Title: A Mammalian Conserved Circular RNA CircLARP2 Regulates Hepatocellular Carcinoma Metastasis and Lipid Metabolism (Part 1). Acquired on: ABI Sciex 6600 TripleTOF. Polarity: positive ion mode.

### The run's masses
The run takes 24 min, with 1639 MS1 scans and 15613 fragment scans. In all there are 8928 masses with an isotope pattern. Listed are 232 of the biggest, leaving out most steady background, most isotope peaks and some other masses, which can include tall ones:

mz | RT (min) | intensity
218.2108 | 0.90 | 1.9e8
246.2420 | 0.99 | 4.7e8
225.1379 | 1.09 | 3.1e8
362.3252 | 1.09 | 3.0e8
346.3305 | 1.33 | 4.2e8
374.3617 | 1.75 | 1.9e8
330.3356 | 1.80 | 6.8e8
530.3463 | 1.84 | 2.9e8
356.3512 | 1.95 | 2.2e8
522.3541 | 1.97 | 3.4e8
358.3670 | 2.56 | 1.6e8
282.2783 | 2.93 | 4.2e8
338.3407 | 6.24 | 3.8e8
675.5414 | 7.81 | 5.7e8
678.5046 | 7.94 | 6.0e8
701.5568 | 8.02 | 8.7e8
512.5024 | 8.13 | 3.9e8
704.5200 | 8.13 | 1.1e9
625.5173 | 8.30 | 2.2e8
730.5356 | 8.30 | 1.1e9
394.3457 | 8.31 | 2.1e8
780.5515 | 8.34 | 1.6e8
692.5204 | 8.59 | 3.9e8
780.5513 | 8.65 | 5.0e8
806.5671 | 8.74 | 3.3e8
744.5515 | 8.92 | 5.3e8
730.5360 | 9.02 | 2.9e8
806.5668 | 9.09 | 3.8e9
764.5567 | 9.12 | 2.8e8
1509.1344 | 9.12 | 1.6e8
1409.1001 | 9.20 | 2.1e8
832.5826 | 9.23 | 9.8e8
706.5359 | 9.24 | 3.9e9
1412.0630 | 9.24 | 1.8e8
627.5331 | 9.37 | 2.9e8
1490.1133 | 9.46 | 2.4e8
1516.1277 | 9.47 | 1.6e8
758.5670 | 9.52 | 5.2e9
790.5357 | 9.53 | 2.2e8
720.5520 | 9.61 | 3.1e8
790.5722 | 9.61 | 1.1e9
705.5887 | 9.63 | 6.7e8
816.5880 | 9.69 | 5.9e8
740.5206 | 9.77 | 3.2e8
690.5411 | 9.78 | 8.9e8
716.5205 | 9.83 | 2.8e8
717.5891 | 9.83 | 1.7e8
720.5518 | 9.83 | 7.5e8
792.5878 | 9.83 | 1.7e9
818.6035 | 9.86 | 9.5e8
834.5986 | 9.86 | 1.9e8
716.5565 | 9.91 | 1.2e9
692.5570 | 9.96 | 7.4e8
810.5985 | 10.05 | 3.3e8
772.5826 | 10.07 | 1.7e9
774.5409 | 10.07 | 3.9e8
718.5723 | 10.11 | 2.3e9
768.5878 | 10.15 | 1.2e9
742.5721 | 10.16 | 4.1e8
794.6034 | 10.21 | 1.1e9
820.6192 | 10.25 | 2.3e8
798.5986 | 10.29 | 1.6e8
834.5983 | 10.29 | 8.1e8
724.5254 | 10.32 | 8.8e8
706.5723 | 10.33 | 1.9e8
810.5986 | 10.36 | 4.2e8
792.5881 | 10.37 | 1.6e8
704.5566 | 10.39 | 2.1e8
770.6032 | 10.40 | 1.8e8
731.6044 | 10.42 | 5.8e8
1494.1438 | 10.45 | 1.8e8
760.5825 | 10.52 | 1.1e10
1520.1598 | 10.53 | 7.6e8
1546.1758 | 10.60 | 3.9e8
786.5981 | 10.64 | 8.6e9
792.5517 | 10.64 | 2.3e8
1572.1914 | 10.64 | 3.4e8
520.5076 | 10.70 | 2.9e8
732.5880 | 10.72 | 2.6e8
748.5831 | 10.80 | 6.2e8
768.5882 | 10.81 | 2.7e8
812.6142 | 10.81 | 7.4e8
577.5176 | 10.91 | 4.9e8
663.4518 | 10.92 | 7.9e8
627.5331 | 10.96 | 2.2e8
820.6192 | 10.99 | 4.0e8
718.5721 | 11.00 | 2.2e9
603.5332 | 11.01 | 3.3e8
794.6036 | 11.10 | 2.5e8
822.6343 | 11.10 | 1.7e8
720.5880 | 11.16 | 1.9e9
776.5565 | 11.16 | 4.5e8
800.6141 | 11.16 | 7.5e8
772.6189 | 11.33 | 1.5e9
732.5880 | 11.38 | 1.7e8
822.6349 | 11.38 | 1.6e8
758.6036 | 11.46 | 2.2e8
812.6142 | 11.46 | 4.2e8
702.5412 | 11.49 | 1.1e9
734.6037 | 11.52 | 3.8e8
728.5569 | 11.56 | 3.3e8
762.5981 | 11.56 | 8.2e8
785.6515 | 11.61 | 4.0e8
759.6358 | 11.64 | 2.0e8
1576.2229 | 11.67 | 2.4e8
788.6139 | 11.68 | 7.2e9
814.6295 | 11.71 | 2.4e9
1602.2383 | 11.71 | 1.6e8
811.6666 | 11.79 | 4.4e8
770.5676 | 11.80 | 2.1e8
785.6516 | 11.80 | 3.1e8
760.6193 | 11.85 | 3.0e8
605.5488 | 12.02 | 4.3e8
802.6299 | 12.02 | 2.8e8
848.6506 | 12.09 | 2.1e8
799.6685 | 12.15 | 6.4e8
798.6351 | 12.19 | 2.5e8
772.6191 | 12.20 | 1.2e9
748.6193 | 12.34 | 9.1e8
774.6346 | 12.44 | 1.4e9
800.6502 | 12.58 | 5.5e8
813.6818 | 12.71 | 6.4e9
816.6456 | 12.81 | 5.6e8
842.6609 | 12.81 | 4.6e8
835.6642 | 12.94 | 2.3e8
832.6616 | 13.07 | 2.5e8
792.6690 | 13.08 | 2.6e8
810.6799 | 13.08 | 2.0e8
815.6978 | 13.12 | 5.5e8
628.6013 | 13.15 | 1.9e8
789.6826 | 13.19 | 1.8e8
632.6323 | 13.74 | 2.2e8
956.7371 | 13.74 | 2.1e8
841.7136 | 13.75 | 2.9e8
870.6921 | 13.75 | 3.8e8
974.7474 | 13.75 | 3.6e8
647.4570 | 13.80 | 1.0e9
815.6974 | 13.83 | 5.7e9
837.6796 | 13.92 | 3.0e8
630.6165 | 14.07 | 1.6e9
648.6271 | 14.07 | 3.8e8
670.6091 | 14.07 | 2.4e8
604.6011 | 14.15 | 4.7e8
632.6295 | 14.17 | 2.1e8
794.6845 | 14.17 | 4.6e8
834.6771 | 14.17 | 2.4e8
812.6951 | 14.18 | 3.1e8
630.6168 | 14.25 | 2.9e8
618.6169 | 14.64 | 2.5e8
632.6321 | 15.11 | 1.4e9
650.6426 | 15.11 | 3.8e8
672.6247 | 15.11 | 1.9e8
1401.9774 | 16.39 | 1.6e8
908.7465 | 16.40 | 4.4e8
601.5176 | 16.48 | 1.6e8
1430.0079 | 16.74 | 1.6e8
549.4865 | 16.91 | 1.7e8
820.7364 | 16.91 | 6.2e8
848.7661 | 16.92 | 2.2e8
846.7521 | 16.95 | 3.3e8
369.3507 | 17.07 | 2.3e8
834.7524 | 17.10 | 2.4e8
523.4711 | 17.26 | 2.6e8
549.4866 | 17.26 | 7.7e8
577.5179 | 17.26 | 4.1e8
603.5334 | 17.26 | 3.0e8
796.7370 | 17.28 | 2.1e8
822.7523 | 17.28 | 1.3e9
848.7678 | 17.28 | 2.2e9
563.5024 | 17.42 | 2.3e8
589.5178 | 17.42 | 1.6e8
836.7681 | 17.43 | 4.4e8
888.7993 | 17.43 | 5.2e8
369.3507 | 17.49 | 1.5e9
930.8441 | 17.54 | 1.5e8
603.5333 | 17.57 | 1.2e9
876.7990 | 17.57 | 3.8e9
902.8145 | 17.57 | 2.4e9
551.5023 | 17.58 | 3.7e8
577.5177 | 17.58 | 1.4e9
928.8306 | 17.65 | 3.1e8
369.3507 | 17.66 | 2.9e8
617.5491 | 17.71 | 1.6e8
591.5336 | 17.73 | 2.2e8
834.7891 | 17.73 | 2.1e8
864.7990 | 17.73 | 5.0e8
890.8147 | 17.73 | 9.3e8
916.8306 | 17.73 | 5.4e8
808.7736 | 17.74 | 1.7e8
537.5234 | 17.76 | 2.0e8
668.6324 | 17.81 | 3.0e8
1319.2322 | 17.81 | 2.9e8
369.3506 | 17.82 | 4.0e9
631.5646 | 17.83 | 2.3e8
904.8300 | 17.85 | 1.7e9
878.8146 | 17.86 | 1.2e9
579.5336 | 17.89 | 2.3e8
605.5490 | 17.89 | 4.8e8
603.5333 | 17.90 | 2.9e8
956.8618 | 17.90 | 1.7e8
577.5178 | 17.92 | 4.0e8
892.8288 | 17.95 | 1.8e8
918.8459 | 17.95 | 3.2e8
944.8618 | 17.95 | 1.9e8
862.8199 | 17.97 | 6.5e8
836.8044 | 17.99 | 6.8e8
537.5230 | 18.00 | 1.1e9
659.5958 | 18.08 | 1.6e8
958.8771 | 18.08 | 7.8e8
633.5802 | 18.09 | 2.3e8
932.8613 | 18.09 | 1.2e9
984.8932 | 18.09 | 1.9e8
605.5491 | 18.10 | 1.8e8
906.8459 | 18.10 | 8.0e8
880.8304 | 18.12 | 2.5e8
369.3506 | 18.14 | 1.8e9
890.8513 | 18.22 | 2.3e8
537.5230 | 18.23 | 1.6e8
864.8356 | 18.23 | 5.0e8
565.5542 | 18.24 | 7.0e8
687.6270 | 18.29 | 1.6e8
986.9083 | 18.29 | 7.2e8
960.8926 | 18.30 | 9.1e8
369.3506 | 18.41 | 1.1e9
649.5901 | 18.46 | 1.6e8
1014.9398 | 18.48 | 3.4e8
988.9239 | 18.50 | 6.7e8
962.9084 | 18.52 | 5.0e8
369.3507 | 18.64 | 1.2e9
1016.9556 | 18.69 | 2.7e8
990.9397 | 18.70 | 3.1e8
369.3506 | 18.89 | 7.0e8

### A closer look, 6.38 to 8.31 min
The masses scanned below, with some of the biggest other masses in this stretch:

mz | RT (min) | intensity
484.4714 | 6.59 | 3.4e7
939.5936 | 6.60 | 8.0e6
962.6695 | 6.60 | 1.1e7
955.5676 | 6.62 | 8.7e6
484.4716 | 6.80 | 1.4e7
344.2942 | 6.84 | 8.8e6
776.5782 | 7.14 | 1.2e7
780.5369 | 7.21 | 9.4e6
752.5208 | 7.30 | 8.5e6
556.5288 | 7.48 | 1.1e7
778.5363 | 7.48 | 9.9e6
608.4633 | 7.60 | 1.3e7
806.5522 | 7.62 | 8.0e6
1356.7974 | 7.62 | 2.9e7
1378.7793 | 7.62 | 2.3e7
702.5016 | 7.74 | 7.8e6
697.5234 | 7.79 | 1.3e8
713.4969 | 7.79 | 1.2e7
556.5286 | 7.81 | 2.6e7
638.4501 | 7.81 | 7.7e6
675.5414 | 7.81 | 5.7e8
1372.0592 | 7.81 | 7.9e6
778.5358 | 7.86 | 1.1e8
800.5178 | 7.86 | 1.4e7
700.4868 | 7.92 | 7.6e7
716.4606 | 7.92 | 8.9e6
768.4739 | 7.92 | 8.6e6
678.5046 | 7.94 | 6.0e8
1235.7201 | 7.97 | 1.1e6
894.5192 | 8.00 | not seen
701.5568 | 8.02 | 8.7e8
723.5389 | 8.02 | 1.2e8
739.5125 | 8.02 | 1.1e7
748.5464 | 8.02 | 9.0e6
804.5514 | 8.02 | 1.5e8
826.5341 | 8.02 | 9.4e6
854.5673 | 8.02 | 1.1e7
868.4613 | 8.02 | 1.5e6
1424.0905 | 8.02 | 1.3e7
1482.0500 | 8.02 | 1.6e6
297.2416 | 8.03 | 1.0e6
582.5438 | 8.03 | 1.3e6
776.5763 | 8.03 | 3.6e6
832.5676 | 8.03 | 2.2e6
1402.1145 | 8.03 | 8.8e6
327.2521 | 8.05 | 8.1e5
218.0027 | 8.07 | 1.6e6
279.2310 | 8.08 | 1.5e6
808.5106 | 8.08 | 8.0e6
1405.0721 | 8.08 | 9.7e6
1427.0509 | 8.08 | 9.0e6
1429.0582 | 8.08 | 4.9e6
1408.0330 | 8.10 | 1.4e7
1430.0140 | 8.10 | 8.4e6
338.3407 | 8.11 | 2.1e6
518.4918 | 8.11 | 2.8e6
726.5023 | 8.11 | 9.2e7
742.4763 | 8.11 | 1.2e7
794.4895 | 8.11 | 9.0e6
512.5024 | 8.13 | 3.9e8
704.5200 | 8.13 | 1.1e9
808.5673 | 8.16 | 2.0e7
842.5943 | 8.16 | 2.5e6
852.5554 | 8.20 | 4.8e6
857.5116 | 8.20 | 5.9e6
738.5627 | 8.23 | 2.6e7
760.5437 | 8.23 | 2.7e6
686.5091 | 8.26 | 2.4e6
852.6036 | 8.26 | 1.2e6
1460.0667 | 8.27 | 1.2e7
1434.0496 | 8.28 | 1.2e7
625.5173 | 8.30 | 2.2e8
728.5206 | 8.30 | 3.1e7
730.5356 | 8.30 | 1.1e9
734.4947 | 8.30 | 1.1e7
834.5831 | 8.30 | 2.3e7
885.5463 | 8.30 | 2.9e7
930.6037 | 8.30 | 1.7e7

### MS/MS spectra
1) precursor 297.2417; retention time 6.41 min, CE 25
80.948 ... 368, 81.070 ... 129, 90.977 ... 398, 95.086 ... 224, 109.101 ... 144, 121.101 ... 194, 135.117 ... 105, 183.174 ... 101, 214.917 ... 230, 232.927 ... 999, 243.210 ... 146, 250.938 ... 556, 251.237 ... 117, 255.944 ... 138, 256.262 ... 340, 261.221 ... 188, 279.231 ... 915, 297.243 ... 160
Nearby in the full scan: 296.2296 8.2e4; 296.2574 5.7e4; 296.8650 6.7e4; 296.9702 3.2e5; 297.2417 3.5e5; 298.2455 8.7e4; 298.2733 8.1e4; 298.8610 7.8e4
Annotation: Composition C18H33O3+; not identified further. Some main peaks are unassigned, so the spectrum may be mixed. The spectrum may be mixed.

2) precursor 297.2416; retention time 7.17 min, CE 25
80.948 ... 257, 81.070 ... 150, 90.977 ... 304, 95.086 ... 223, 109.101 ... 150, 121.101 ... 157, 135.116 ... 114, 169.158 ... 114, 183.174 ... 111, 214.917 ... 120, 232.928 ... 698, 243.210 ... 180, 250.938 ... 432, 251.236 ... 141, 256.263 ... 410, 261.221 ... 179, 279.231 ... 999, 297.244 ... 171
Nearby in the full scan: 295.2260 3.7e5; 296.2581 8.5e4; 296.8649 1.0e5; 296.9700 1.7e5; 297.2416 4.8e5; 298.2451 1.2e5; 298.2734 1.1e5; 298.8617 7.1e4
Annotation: Composition C18H33O3+; not identified further. Confidence 0.98.
Fragment ions: m/z 81.070 C6H9+; m/z 95.086 C7H11+; m/z 109.101 C8H13+; m/z 121.101 C9H13+; m/z 135.116 C10H15+; m/z 169.158 C11H21O+; m/z 183.174 C12H23O+; m/z 243.210 C18H27+; m/z 251.236 C17H31O+; m/z 261.221 C18H29O+; m/z 279.231 C18H31O2+; m/z 297.244 C18H33O3+ (precursor)

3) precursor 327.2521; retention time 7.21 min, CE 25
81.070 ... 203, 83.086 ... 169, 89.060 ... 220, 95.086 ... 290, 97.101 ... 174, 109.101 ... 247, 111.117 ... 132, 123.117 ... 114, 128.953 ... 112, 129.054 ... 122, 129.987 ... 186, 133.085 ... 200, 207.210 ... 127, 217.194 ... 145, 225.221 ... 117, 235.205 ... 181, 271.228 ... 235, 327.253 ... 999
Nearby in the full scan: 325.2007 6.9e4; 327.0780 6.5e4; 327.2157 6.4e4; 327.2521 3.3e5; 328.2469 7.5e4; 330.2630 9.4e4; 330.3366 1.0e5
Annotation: Composition C19H35O4+; not identified further. Confidence 0.97.
Fragment ions: m/z 81.070 C6H9+; m/z 83.086 C6H11+; m/z 95.086 C7H11+; m/z 97.101 C7H13+; m/z 109.101 C8H13+; m/z 111.117 C8H15+; m/z 123.117 C9H15+; m/z 129.054 C6H9O3+; m/z 207.210 C15H27+; m/z 217.194 C16H25+; m/z 225.221 C15H29O+; m/z 271.228 C16H31O3+; m/z 327.253 C19H35O4+ (precursor)

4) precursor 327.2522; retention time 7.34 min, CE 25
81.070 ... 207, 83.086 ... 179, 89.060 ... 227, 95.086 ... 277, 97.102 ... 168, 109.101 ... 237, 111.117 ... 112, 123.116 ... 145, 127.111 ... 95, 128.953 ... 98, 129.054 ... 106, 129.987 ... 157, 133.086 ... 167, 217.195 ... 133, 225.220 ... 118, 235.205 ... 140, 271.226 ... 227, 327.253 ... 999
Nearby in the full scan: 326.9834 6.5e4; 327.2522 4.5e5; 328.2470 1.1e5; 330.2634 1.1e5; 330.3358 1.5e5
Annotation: Composition C19H35O4+; not identified further. Confidence 0.97.
Fragment ions: m/z 81.070 C6H9+; m/z 83.086 C6H11+; m/z 95.086 C7H11+; m/z 97.102 C7H13+; m/z 109.101 C8H13+; m/z 111.117 C8H15+; m/z 123.116 C9H15+; m/z 127.111 C8H15O+; m/z 129.054 C6H9O3+; m/z 217.195 C16H25+; m/z 235.205 C16H27O+; m/z 327.253 C19H35O4+ (precursor)

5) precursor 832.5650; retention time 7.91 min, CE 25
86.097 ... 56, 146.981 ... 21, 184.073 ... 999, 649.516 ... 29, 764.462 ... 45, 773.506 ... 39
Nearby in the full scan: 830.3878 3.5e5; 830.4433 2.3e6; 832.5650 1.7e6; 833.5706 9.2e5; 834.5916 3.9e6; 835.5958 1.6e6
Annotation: Ion formula probably C44H83NO11P+. Confidence 0.72. Likely class: Glycerophospholipids.
Fragment ions: m/z 86.097 C5H12N+; m/z 184.073 C5H15NO4P+
Structure candidates for C44H82NO11P [M+H]+, most likely first: p-isopgf2-pc, CCCCCCCCCCCCCCCC(=O)OCC(COP(=O)([O-])OCC[N+](C)(C)C)OC(=O)CCCC=CCC1C(O)CC(O)C1C=CC(O)CCCCC, p=10%; CCCCCCCCCCCCCCCC(=O)OC(COC(=O)CCCCCCC1C(O)CC(=O)C1C=CC(O)CCCCC)COP(=O)([O-])OCC[N+](C)(C)C, p=3%; none of these, p=87%

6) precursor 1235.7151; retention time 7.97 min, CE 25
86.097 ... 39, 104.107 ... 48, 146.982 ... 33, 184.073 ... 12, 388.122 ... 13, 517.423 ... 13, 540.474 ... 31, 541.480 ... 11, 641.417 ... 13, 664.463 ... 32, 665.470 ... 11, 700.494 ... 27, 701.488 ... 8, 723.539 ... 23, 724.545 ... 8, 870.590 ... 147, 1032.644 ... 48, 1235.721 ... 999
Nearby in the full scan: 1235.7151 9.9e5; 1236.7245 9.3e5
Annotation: By mass alone: 104.107 C5H14NO+, 86.097 C5H12N+.

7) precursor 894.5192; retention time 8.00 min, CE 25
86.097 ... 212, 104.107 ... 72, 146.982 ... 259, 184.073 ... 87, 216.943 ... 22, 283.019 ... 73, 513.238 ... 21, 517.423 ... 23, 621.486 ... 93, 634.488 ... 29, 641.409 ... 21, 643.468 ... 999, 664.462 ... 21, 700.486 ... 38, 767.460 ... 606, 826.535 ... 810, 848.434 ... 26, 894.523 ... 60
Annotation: By mass alone: 104.107 C5H14NO+, 86.097 C5H12N+.

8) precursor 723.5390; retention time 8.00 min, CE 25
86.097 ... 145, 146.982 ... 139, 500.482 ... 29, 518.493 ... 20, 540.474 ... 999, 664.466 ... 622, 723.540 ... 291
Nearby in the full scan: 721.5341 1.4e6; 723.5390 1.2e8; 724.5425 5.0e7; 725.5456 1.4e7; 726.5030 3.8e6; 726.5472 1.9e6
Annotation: Lipid SM 34:2;O2 (C39H77N2O6P, [M+Na]+); chains and positions are not fixed. Confidence 0.99.
Fragment ions: m/z 86.097 C5H12N+; m/z 146.982 C2H5NaO4P+; m/z 540.474 C34H63NNaO2+; m/z 664.466 C36H68NNaO6P+; m/z 723.540 C39H77N2NaO6P+ (precursor)

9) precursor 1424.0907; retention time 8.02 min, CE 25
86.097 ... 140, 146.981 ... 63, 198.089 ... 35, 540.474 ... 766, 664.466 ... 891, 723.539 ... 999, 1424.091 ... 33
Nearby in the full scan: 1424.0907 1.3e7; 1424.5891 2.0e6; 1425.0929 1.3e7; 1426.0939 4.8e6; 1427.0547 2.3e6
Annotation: Comes out with scan 8, and together they fit one molecule, C39H77N2O6P, as [M+Na]+ there and [2M+Na]+ here. That would make the ion C78H154N4NaO12P2+.

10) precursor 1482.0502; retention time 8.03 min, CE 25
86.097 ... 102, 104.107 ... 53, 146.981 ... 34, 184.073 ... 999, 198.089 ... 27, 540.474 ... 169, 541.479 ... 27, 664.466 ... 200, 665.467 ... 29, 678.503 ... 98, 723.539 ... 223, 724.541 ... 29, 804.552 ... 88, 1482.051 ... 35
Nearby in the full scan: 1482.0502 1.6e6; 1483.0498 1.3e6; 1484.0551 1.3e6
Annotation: By mass alone: 104.107 C5H14NO+, 86.097 C5H12N+.

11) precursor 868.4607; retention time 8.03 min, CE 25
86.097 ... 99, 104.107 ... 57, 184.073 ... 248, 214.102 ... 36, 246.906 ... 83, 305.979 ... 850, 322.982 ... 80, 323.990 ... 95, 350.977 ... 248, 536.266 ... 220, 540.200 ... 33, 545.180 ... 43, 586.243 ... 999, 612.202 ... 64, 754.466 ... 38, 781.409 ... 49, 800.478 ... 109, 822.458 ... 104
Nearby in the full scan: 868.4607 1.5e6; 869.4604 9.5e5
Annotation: Neutral losses: CH2O2 to 822.458. By mass alone: 104.107 C5H14NO+, 86.097 C5H12N+.

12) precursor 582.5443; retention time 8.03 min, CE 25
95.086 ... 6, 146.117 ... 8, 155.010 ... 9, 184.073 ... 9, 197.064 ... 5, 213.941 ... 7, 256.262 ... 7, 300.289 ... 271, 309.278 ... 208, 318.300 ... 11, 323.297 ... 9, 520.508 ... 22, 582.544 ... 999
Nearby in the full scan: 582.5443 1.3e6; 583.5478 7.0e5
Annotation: Composition C36H72NO4+; not identified further.

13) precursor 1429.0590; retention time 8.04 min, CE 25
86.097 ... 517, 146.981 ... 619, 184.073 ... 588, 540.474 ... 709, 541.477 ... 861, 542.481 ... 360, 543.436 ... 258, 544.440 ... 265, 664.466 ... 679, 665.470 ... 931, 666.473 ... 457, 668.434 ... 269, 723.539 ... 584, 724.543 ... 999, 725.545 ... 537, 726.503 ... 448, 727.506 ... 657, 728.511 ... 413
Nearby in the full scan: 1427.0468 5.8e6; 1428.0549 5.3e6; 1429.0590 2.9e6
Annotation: By mass alone: 86.097 C5H12N+.

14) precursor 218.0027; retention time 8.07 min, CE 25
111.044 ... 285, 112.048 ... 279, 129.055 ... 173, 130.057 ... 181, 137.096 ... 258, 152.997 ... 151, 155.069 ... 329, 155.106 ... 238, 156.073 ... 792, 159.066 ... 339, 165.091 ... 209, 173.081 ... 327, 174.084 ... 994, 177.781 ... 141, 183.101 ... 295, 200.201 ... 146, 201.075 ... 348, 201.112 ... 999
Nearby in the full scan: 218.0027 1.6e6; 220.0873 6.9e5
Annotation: Not annotated.

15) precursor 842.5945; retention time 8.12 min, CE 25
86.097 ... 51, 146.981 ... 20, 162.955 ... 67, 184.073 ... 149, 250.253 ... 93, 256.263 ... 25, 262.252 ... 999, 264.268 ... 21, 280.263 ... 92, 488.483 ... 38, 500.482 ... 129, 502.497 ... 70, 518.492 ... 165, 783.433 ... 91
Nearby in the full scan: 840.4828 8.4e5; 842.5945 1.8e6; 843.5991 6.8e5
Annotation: A weak lead: Hex2Cer 34:2;O2, C46H85NO13, [M+H-H2O]+. Confidence 0.68.
Fragment ions: m/z 86.097 C5H12N+; m/z 250.253 C17H32N+; m/z 262.252 C18H32N+; m/z 280.263 C18H34NO+; m/z 500.482 C34H62NO+; m/z 502.497 C34H64NO+; m/z 518.492 C34H64NO2+

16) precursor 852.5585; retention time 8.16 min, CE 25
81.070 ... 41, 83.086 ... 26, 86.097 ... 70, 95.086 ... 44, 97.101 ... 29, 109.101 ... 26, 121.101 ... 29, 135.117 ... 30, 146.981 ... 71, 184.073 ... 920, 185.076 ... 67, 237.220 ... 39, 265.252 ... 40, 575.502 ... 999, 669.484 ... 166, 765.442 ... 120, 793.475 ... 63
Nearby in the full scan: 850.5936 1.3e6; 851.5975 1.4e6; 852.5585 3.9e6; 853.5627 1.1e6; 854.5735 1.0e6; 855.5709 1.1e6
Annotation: Composition C43H83NO13P+; not identified further. Confidence 0.96. Likely class: Glycerophospholipids. Another ion of the same compound would help confirm this.
Fragment ions: m/z 81.070 C6H9+; m/z 95.086 C7H11+; m/z 184.073 C5H15NO4P+; m/z 575.502 C37H67O4+; m/z 669.484 C38H70O7P+

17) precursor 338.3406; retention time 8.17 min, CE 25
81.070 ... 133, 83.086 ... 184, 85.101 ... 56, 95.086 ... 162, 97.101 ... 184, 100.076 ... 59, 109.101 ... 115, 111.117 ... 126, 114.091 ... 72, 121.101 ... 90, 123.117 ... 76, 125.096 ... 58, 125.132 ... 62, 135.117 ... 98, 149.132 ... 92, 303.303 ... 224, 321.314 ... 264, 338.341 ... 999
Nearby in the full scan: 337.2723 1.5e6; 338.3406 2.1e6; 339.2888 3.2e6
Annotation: Composition C22H44NO+; not identified further. Confidence 1.00. Likely class: Fatty Acyls.
Fragment ions: m/z 81.070 C6H9+; m/z 83.086 C6H11+; m/z 85.101 C6H13+; m/z 95.086 C7H11+; m/z 97.101 C7H13+; m/z 100.076 C5H10NO+; m/z 109.101 C8H13+; m/z 111.117 C8H15+; m/z 114.091 C6H12NO+; m/z 121.101 C9H13+; m/z 123.117 C9H15+; m/z 125.096 C8H13O+; m/z 125.132 C9H17+; m/z 135.117 C10H15+; m/z 149.132 C11H17+; m/z 338.341 C22H44NO+ (precursor)

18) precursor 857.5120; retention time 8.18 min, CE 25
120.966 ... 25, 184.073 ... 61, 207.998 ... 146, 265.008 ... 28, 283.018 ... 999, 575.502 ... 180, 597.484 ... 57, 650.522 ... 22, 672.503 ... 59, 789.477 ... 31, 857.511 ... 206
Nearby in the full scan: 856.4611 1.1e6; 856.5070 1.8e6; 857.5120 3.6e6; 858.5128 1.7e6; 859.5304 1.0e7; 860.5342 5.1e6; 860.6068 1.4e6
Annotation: Composition C43H79NaO13P+; not identified further.

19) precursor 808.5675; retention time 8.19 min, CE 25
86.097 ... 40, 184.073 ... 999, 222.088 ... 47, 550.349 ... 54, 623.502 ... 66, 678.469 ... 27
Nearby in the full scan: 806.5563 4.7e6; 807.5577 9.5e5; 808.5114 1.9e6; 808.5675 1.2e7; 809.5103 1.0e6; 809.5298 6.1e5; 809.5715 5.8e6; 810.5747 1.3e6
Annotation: Likely formula C42H82NO11P ([M+H]+, ion C42H83NO11P+). Confidence 0.86. Likely class: Glycerophospholipids.
Fragment ions: m/z 86.097 C5H12N+; m/z 184.073 C5H15NO4P+; m/z 222.088 C8H17NO4P+; m/z 550.349 C27H53NO8P+

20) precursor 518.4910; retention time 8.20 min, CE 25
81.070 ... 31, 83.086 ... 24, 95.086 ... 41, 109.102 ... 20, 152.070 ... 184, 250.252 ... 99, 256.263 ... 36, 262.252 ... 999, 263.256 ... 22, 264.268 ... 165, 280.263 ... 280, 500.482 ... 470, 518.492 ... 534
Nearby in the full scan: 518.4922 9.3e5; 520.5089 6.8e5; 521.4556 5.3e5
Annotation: Elutes with scan 15, whose fragments include this mass, so it may be a piece broken off in the ion source. Going by this scan only: A weak lead: Cer 34:2;O2, C34H65NO3, [M+H-H2O]+. Confidence 0.56.
Fragment ions: m/z 95.086 C7H11+; m/z 152.070 C8H10NO2+; m/z 250.252 C17H32N+; m/z 262.252 C18H32N+; m/z 280.263 C18H34NO+; m/z 500.482 C34H62NO+; m/z 518.492 C34H64NO2+ (precursor)

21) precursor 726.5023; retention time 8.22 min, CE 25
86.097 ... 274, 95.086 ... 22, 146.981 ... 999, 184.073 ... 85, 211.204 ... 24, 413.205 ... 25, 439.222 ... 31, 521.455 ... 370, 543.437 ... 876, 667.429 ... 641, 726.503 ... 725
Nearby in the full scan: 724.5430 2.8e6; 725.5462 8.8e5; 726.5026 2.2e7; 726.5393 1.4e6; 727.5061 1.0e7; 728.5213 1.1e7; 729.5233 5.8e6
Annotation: Ion formula probably C38H74NNaO8P+. Confidence 0.87.
Fragment ions: m/z 86.097 C5H12N+; m/z 146.981 C2H5NaO4P+; m/z 543.437 C33H60NaO4+; m/z 667.429 C35H65NaO8P+; m/z 726.503 C38H74NNaO8P+ (precursor)

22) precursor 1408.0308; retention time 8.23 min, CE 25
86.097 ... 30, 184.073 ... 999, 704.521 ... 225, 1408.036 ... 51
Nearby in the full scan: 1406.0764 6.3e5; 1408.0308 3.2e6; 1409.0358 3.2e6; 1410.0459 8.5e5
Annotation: Comes out with scan 21, and together they fit one molecule, C38H74NO8P, as [M+Na]+ there and [2M+H]+ here. A weak lead: PC 30:1, C38H74NO8P, [2M+H]+. Another ion of the same compound would help confirm this. Confidence 0.69.
Fragment ions: m/z 184.073 C5H15NO4P+; m/z 1408.036 C76H149N2O16P2+ (precursor)

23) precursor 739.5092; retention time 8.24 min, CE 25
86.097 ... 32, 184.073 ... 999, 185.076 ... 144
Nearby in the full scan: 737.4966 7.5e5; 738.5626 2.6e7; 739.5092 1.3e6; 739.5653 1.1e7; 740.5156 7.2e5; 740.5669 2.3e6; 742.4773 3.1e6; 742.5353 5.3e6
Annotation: This mass peaks at the same time as that of scan 8, and together they fit one molecule, C39H77N2O6P, as [M+Na]+ there and [M+K]+ here. From this scan alone: Ion formula probably C41H73NO8P+. The spectrum may be mixed.

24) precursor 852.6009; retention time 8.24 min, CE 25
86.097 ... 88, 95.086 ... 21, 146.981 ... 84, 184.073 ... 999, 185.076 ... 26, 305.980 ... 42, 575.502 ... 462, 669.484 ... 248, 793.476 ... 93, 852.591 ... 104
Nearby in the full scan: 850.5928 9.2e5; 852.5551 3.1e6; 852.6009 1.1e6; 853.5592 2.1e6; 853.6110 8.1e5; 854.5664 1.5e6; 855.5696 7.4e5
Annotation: A weak lead: PC 40:6;O, C48H84NO9P, [M+H]+. What was isolated is the M+2 isotope of that ion. Confidence 0.67. The spectrum may be mixed.

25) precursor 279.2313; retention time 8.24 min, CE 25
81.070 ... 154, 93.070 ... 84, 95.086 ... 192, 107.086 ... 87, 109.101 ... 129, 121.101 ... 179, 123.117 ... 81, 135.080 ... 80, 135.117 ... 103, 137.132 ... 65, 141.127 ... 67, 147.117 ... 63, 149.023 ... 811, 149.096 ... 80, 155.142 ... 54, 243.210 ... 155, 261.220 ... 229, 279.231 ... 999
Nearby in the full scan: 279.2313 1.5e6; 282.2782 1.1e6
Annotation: Composition C18H31O2+; not identified further. Confidence 1.00. Likely class: Fatty Acyls.
Fragment ions: m/z 81.070 C6H9+; m/z 93.070 C7H9+; m/z 95.086 C7H11+; m/z 107.086 C8H11+; m/z 109.101 C8H13+; m/z 121.101 C9H13+; m/z 123.117 C9H15+; m/z 135.080 C9H11O+; m/z 135.117 C10H15+; m/z 137.132 C10H17+; m/z 141.127 C9H17O+; m/z 147.117 C11H15+; m/z 149.096 C10H13O+; m/z 155.142 C10H19O+; m/z 243.210 C18H27+; m/z 261.220 C18H29O+; m/z 279.231 C18H31O2+ (precursor)

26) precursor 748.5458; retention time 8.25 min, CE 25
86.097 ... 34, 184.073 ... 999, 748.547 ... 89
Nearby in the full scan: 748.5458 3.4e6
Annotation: Likely the lipid PC 32:1;O (C40H78NO9P, [M+H]+). Confidence 0.81.
Fragment ions: m/z 184.073 C5H15NO4P+; m/z 748.547 C40H79NO9P+ (precursor)

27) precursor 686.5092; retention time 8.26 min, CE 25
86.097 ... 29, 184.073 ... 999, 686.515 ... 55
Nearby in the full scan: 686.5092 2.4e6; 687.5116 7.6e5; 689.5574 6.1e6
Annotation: A weak lead: PC 30:1, C38H74NO8P, [M+H-H2O]+. Another ion of the same compound would help confirm this. Confidence 0.55.
Fragment ions: m/z 184.073 C5H15NO4P+; m/z 686.515 C38H73NO7P+ (precursor)

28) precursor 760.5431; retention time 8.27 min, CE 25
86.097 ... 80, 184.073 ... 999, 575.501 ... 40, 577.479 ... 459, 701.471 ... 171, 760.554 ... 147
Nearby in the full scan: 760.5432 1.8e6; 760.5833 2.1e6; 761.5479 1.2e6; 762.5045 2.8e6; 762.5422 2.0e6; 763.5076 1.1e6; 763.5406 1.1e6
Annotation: By mass alone: 86.097 C5H12N+. The spectrum may be mixed.

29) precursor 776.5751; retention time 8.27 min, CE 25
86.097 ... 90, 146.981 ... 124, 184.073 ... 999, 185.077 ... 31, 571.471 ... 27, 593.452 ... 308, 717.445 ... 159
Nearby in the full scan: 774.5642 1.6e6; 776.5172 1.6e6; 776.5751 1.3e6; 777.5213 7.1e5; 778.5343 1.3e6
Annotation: A weak lead: PC 34:1;O, C42H82NO9P, [M+H]+. Confidence 0.63. The spectrum may be mixed.
Fragment ions: m/z 86.097 C5H12N+; m/z 184.073 C5H15NO4P+

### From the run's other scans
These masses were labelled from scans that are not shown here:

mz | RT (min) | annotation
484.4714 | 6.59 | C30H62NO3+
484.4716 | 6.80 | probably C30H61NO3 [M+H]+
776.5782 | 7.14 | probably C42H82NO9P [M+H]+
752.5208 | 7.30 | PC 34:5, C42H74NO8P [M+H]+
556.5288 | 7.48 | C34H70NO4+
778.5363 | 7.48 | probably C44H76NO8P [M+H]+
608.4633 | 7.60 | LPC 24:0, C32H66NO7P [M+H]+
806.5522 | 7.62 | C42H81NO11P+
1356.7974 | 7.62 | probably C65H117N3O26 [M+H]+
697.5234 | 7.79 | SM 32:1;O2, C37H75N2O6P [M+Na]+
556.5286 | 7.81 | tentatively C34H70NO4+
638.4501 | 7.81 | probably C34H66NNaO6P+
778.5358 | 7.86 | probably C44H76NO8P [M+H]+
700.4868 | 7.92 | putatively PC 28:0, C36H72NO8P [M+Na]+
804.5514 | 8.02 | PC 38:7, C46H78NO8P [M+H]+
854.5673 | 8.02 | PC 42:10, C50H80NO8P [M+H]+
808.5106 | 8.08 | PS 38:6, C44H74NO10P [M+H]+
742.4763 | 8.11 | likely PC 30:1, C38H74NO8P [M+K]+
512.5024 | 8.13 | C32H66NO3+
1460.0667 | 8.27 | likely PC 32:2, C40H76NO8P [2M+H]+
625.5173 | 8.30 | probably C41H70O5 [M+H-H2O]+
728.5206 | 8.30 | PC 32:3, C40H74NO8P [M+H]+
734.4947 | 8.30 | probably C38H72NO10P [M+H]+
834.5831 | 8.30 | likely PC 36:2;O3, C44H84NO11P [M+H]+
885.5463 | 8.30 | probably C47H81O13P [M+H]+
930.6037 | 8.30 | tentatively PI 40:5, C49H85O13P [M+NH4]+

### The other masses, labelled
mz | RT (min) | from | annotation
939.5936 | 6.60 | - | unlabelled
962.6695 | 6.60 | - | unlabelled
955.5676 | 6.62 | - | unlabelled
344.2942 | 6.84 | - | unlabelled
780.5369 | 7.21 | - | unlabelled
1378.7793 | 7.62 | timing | probably [M+Na]+ of the molecule that gives 1356.7974 (C65H117N3O26)
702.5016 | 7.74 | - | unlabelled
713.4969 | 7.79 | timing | probably [M+K]+ of the molecule that gives 697.5234 (SM 32:1;O2)
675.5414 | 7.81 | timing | probably [M+H]+ of the molecule that gives 697.5234 (SM 32:1;O2)
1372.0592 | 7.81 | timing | probably [2M+Na]+ of the molecule that gives 697.5234 (SM 32:1;O2)
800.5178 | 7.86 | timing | probably [M+Na]+ of the molecule that gives 778.5358 (C44H76NO8P)
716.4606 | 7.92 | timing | probably [M+K]+ of the molecule that gives 700.4868 (putatively PC 28:0)
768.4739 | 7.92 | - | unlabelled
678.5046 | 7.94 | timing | probably [M+H]+ of the molecule that gives 700.4868 (putatively PC 28:0)
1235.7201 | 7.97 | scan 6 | unlabelled
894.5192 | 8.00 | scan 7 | unlabelled
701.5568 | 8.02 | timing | probably [M+H]+ of the molecule that gives 723.5389 (SM 34:2;O2)
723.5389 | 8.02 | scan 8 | SM 34:2;O2, C39H77N2O6P [M+Na]+
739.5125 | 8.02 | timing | probably [M+K]+ of the molecule that gives 723.5389 (SM 34:2;O2)
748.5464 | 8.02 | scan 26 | likely PC 32:1;O, C40H78NO9P [M+H]+
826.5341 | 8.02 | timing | probably [M+Na]+ of the molecule that gives 804.5514 (PC 38:7)
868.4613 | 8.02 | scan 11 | unlabelled
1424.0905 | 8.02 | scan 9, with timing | probably [2M+Na]+ of the molecule that gives 723.5389 (SM 34:2;O2)
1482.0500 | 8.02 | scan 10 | unlabelled
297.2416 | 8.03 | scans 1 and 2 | probably C18H33O3+ (the spectrum may be mixed)
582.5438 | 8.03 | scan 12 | probably C36H72NO4+
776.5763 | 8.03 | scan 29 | tentatively PC 34:1;O, C42H82NO9P [M+H]+ (the spectrum may be mixed)
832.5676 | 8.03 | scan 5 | tentatively C44H83NO11P+
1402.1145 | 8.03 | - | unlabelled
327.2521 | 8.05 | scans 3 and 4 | C19H35O4+
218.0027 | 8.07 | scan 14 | unlabelled
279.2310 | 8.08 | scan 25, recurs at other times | C18H31O2+ (perhaps background, or a peak's tail)
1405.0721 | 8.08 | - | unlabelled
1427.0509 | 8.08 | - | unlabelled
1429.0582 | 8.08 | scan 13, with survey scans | probably an isotope peak of 1427.0509
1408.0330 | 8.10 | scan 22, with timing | probably [2M+H]+ of the molecule that gives 742.4763 (likely PC 30:1)
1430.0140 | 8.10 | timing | probably [2M+Na]+ of the molecule that gives 742.4763 (likely PC 30:1)
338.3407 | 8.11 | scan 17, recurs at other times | C22H44NO+ (perhaps background, or a peak's tail)
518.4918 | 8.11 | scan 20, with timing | tentatively Cer 34:2;O2, C34H65NO3 [M+H-H2O]+, though it may just be an in-source fragment of the molecule that gives 842.5943 (tentatively Hex2Cer 34:2;O2)
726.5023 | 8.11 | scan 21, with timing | probably [M+Na]+ of the molecule that gives 742.4763 (likely PC 30:1)
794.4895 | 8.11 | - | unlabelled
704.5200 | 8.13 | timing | probably [M+H]+ of the molecule that gives 742.4763 (likely PC 30:1)
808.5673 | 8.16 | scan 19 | probably C42H82NO11P [M+H]+
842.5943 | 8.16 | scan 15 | tentatively Hex2Cer 34:2;O2, C46H85NO13 [M+H-H2O]+
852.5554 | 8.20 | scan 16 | probably C43H83NO13P+
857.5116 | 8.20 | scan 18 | probably C43H79NaO13P+
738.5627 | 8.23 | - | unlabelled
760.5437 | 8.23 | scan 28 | unlabelled
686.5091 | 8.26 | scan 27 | tentatively PC 30:1, C38H74NO8P [M+H-H2O]+
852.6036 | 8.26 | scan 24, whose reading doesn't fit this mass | unlabelled
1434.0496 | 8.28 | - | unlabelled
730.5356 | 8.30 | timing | probably [M+H]+ of the molecule that gives 1460.0667 (likely PC 32:2)

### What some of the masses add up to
- At 7.62 min, 2 masses probably come from one molecule, C65H117N3O26: 1356.7974 [M+H]+ and 1378.7793 [M+Na]+.
- At 7.79 min, 4 masses probably come from one molecule, SM 32:1;O2 (C37H75N2O6P): 697.5234 [M+Na]+, 675.5414 [M+H]+, 713.4969 [M+K]+ and 1372.0592 [2M+Na]+.
- At 7.86 min, 2 masses probably come from one molecule, C44H76NO8P: 778.5358 [M+H]+ and 800.5178 [M+Na]+.
- At 7.92 min, 3 masses probably come from one molecule, putatively PC 28:0 (C36H72NO8P): 700.4868 [M+Na]+, 678.5046 [M+H]+ and 716.4606 [M+K]+.
- At 8.02 min, 4 masses probably come from one molecule, SM 34:2;O2 (C39H77N2O6P): 723.5389 [M+Na]+, 701.5568 [M+H]+, 739.5125 [M+K]+ and 1424.0905 [2M+Na]+.
- At 8.02 min, 2 masses probably come from one molecule, PC 38:7 (C46H78NO8P): 804.5514 [M+H]+ and 826.5341 [M+Na]+.
- At 8.11 min, 5 masses probably come from one molecule, likely PC 30:1 (C38H74NO8P): 742.4763 [M+K]+, 704.5200 [M+H]+, 726.5023 [M+Na]+, 1408.0330 [2M+H]+ and 1430.0140 [2M+Na]+.
- At 8.27 min, 2 masses probably come from one molecule, likely PC 32:2 (C40H76NO8P): 1460.0667 [2M+H]+ and 730.5356 [M+H]+.